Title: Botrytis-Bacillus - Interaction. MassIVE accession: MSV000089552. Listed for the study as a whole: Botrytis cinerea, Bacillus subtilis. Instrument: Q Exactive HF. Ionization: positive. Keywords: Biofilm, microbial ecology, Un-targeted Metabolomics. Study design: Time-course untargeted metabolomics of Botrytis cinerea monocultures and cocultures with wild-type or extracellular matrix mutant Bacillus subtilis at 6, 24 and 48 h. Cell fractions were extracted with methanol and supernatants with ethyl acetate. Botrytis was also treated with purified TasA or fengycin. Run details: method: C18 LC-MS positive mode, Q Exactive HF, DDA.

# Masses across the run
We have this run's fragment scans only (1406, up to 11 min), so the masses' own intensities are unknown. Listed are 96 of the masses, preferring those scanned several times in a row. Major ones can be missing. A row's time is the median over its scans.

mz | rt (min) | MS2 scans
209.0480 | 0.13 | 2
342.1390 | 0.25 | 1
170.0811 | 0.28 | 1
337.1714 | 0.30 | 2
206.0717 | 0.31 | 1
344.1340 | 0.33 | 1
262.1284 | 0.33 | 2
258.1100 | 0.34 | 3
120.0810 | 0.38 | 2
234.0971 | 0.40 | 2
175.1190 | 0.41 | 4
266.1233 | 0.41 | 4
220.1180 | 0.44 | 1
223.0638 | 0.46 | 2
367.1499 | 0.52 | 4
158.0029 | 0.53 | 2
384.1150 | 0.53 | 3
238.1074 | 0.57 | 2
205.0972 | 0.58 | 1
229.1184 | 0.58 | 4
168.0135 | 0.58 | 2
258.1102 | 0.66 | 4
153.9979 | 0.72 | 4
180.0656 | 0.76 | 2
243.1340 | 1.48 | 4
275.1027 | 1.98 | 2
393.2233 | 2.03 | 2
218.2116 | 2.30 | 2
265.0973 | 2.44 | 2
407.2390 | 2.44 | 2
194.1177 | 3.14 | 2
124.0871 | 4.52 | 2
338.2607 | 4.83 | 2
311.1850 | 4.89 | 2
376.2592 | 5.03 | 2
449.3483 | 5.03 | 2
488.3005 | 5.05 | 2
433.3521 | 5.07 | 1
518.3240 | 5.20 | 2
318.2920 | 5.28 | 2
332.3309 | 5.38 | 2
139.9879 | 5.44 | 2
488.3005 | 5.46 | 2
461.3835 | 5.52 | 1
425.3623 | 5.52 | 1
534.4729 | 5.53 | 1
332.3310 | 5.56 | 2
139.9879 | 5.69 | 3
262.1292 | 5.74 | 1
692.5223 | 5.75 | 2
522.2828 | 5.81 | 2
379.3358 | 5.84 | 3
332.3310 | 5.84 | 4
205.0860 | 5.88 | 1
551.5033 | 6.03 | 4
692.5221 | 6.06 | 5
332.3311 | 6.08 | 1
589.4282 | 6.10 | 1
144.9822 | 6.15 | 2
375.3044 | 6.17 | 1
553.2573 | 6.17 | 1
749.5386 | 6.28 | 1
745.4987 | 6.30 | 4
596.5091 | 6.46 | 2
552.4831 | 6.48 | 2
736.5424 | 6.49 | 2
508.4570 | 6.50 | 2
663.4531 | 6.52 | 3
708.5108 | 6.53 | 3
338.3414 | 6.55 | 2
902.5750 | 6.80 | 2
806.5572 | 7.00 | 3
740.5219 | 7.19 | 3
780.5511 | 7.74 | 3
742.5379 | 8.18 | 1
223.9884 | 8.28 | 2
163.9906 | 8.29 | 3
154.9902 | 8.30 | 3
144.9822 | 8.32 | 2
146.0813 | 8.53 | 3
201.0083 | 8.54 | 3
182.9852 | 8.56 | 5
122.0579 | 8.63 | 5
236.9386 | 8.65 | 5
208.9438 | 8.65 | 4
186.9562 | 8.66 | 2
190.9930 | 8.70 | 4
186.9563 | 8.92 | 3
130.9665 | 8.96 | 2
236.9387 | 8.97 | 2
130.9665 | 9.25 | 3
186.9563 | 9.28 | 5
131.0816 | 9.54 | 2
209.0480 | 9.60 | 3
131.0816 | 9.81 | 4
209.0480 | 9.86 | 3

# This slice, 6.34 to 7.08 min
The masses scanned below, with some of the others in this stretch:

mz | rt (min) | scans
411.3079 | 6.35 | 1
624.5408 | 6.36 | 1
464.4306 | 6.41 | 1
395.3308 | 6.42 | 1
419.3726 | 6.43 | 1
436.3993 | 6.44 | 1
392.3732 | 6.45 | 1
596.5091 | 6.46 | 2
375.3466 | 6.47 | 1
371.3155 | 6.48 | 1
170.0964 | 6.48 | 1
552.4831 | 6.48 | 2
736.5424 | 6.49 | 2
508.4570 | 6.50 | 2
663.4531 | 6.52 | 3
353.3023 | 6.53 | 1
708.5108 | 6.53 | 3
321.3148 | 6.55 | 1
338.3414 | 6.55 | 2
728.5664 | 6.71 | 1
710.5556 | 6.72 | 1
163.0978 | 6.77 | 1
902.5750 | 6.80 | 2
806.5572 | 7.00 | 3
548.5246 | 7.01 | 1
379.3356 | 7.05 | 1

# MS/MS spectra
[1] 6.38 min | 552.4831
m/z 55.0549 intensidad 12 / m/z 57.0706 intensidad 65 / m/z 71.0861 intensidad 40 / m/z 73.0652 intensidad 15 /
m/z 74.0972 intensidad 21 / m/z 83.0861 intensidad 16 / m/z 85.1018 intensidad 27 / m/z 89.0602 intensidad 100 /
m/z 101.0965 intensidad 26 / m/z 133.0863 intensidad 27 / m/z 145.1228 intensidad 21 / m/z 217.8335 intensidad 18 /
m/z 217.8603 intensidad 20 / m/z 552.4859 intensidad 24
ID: The ion is C30H66NO7+. Estimated probability 0.99. Likely class: Organooxygen compounds.
Peak assignments:
- 552.4859: C30H66NO7+ (precursor)
- 145.1228: C8H17O2+
- 101.0965: C6H13O+
- 85.1018: C6H13+
- 83.0861: C6H11+
- 73.0652: C4H9O+
- 71.0861: C5H11+
- 57.0706: C4H9+
- 55.0549: C4H7+

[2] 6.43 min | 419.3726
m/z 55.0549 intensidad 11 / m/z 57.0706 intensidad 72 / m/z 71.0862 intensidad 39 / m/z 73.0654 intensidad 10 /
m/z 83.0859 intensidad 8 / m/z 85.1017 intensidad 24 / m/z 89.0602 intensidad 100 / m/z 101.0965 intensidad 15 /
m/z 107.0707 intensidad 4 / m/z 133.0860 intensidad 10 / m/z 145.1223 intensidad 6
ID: Likely formula C24H50O5 ([M+H]+, ion C24H51O5+). Estimated probability 0.96. Likely class: Organooxygen compounds.
Ranked candidates for C24H50O5 [M+H]+:
- 0.49 2-[2-[2-(2-hexadecoxyethoxy)ethoxy]ethoxy]ethanol, CCCCCCCCCCCCCCCCOCCOCCOCCOCCO
- 0.51 other
Peak assignments:
- 145.1223: C8H17O2+
- 107.0707: C4H11O3+
- 101.0965: C6H13O+
- 85.1017: C6H13+
- 83.0859: C6H11+
- 73.0654: C4H9O+
- 71.0862: C5H11+
- 57.0706: C4H9+
- 55.0549: C4H7+

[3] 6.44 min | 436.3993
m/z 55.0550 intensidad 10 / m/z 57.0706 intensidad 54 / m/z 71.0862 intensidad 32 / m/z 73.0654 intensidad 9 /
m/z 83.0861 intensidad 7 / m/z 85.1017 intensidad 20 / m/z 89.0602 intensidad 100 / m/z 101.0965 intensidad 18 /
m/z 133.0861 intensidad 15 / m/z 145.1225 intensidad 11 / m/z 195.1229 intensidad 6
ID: Elutes with scan 2, and the two masses fit one molecule, C24H50O5, as [M+H]+ there and [M+NH4]+ here. [M+NH4]+ of C24H50O5; a weak lead is 1-[2-[2-[2-(2-butoxyethoxy)ethoxy]ethoxy]ethoxy]dodecane, CCCCCCCCCCCCOCCOCCOCCOCCOCCCC or something close to it. Estimated probability 0.66. Likely class: Organooxygen compounds.
Peak assignments:
- 195.1229: C8H19O5+
- 145.1225: C8H17O2+
- 101.0965: C6H13O+
- 85.1017: C6H13+
- 83.0861: C6H11+
- 73.0654: C4H9O+
- 71.0862: C5H11+
- 57.0706: C4H9+
- 55.0550: C4H7+

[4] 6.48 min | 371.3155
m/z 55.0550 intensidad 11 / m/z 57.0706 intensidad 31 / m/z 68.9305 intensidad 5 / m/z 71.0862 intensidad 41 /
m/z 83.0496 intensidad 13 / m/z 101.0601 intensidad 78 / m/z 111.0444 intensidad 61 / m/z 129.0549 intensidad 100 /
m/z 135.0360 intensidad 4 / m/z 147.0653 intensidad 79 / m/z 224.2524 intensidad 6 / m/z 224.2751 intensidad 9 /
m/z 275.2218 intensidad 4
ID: [M+H]+, C22H42O4, C(CCCC(=O)OCC(CC)CCCC)C(=O)OCC(CC)CCCC, Di(2-ethylhexyl) adipate [level 2] Isomers are not excluded.
Peak assignments:
- 147.0653: C6H11O4+
- 129.0549: C6H9O3+
- 111.0444: C6H7O2+
- 101.0601: C5H9O2+
- 83.0496: C5H7O+
- 71.0862: C5H11+
- 57.0706: C4H9+ from *CCCC
- 55.0550: C4H7+

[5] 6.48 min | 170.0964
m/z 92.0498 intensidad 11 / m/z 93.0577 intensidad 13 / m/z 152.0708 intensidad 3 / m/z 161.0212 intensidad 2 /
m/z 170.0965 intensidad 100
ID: The ion is C12H12N+. Estimated probability 1.00. Likely class: Benzene and substituted derivatives.
Peak assignments:
- 170.0965: C12H12N+ (precursor)
- 93.0577: C6H7N+•
- 92.0498: C6H6N+ (C6H6 lost)

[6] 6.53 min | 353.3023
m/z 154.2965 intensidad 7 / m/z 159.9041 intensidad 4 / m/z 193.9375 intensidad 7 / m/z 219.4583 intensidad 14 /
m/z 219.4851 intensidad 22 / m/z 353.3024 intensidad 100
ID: The ion is C20H42NaO3+. Another ion of the same compound would help confirm this.

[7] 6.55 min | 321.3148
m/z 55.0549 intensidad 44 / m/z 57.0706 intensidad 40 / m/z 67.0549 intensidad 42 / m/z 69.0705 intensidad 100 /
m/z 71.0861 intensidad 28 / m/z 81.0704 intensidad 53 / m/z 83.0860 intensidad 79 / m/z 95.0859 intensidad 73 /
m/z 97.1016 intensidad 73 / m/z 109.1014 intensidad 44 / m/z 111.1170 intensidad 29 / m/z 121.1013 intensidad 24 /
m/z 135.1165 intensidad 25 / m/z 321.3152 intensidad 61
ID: The ion is C22H41O+. Estimated probability 1.00. Likely class: Fatty Acyls.
Peak assignments:
- 321.3152: C22H41O+ (precursor)
- 135.1165: C10H15+
- 121.1013: C9H13+
- 111.1170: C8H15+
- 109.1014: C8H13+
- 97.1016: C7H13+
- 95.0859: C7H11+
- 83.0860: C6H11+
- 81.0704: C6H9+
- 71.0861: C5H11+
- 69.0705: C5H9+
- 67.0549: C5H7+
- 57.0706: C4H9+
- 55.0549: C4H7+

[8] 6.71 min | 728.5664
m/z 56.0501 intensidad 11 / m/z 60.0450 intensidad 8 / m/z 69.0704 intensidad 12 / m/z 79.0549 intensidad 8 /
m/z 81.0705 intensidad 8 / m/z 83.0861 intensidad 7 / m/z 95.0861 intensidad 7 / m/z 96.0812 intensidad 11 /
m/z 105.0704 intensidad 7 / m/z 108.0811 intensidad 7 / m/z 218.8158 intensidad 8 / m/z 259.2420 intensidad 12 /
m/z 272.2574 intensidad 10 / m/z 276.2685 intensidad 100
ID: Lipid HexCer 35:2;O3 (C41H77NO9, [M+H]+); chains and positions are not fixed. Estimated probability 0.95.
Peak assignments:
- 276.2685: C19H34N+
- 259.2420: C19H31+
- 108.0811: C7H10N+
- 105.0704: C8H9+
- 96.0812: C6H10N+
- 95.0861: C7H11+
- 83.0861: C6H11+
- 81.0705: C6H9+
- 79.0549: C6H7+
- 69.0704: C5H9+
- 60.0450: C2H6NO+
- 56.0501: C3H6N+

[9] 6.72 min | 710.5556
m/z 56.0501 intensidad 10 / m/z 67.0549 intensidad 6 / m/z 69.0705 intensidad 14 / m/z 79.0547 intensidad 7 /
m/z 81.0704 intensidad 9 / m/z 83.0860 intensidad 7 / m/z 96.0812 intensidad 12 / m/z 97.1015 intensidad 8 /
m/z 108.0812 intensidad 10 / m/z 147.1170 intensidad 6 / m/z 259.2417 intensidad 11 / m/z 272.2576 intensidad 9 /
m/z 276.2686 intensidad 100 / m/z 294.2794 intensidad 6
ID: The ion is C41H76NO8+. Estimated probability 0.98.
Peak assignments:
- 294.2794: C19H36NO+
- 276.2686: C19H34N+
- 147.1170: C11H15+
- 108.0812: C7H10N+
- 97.1015: C7H13+
- 96.0812: C6H10N+
- 83.0860: C6H11+
- 81.0704: C6H9+
- 79.0547: C6H7+
- 69.0705: C5H9+
- 67.0549: C5H7+
- 56.0501: C3H6N+

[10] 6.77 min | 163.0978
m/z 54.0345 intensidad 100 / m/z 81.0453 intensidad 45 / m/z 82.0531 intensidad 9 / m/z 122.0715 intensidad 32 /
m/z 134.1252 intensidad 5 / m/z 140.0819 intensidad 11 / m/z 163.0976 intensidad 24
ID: The ion is C8H11N4+. Estimated probability 1.00.
Peak assignments:
- 163.0976: C8H11N4+ (precursor)
- 122.0715: C6H8N3+ (C2H3N lost)
- 81.0453: C4H5N2+ (C4H6N2 lost)
- 54.0345: C3H4N+

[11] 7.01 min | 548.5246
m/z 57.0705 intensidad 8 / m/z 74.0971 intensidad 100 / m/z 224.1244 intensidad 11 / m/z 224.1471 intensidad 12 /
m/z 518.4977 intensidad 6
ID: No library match. Formula: undetermined. By mass alone: 74.0971 C4H12N+, 57.0705 C4H9+.

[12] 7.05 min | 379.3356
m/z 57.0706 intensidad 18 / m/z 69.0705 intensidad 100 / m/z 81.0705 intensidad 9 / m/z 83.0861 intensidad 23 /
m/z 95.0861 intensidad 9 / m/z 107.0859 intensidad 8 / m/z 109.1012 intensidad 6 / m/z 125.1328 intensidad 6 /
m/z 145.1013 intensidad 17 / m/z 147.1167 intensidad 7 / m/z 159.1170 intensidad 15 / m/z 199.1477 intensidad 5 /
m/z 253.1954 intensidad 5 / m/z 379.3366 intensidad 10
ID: The ion is C28H43+. Estimated probability 1.00. Likely class: Steroids and steroid derivatives.
Ranked candidates:
- 0.26 Ergosterol, CC(C)C(C)C=CC(C)C1CCC2C3=CC=C4CC(O)CCC4(C)C3CCC21C as [M+H-H2O]+
- 0.08 CC(C)C(C)C=CC(C)C1CCC2C3C(O)C=C4CC(O)CCC4(C)C3CCC12C as [M+H-2H2O]+
- 0.04 CC1=C(C=CC2=CCCC3(C)C2CCC3C(C)C=CC(C)C(C)C)CC(O)CC1 as [M+H-H2O]+
- 0.03 ergosta-7,22-diene-3beta,6beta-diol, CC(C)C(C)C=CC(C)C1CCC2C3=CC(O)C4CC(O)CCC4(C)C3CCC21C as [M+H-2H2O]+
- 0.59 other
Peak assignments:
- 379.3366: C28H43+ (precursor)
- 253.1954: C19H25+
- 159.1170: C12H15+
- 147.1167: C11H15+
- 145.1013: C11H13+
- 125.1328: C9H17+
- 109.1012: C8H13+
- 107.0859: C8H11+
- 95.0861: C7H11+
- 83.0861: C6H11+
- 81.0705: C6H9+
- 69.0705: C5H9+
- 57.0706: C4H9+

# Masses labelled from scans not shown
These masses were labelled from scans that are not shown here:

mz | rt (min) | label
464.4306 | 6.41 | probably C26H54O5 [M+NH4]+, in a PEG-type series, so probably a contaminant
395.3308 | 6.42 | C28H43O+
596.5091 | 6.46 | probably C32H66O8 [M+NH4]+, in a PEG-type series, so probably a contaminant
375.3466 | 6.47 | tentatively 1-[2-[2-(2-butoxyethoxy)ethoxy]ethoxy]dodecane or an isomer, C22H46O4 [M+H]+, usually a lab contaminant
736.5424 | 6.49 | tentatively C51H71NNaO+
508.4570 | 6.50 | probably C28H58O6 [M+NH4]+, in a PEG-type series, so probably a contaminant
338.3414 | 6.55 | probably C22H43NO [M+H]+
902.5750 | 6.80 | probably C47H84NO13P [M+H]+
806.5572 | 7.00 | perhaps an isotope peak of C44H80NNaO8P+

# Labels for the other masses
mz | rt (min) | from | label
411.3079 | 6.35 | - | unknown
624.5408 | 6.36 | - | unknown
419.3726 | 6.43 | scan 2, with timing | probably [M+H]+ of the molecule that gives 436.3993 (C24H50O5), usually a lab contaminant
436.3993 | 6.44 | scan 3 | tentatively 1-[2-[2-[2-(2-butoxyethoxy)ethoxy]ethoxy]ethoxy]dodecane or an isomer, C24H50O5 [M+NH4]+, usually a lab contaminant
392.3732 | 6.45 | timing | probably [M+NH4]+ of the molecule that gives 375.3466 (C22H46O4), usually a lab contaminant
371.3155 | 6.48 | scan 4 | putatively Di(2-ethylhexyl) adipate, C22H42O4 [M+H]+, usually a lab contaminant
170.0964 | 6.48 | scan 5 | C12H12N+
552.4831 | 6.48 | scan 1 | C30H66NO7+, in a PEG-type series, so probably a contaminant
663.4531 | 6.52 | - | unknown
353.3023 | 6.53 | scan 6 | probably C20H42NaO3+
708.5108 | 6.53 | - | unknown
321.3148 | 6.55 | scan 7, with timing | probably [M+H-NH3]+ of the molecule that gives 338.3414 (C22H43NO)
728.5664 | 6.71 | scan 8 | HexCer 35:2;O3, C41H77NO9 [M+H]+
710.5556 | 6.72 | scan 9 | C41H76NO8+
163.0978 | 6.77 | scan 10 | C8H11N4+
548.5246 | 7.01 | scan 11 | unknown
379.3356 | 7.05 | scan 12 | C28H43+

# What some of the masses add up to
- At 6.44 min, 2 masses probably come from one molecule, tentatively 1-[2-[2-[2-(2-butoxyethoxy)ethoxy]ethoxy]ethoxy]dodecane or an isomer (C24H50O5), usually a lab contaminant: 436.3993 [M+NH4]+ and 419.3726 [M+H]+.
- At 6.47 min, 2 masses probably come from one molecule, tentatively 1-[2-[2-(2-butoxyethoxy)ethoxy]ethoxy]dodecane or an isomer (C22H46O4), usually a lab contaminant: 375.3466 [M+H]+ and 392.3732 [M+NH4]+.
- At 6.55 min, 2 masses probably come from one molecule, C22H43NO: 338.3414 [M+H]+ and 321.3148 [M+H-NH3]+.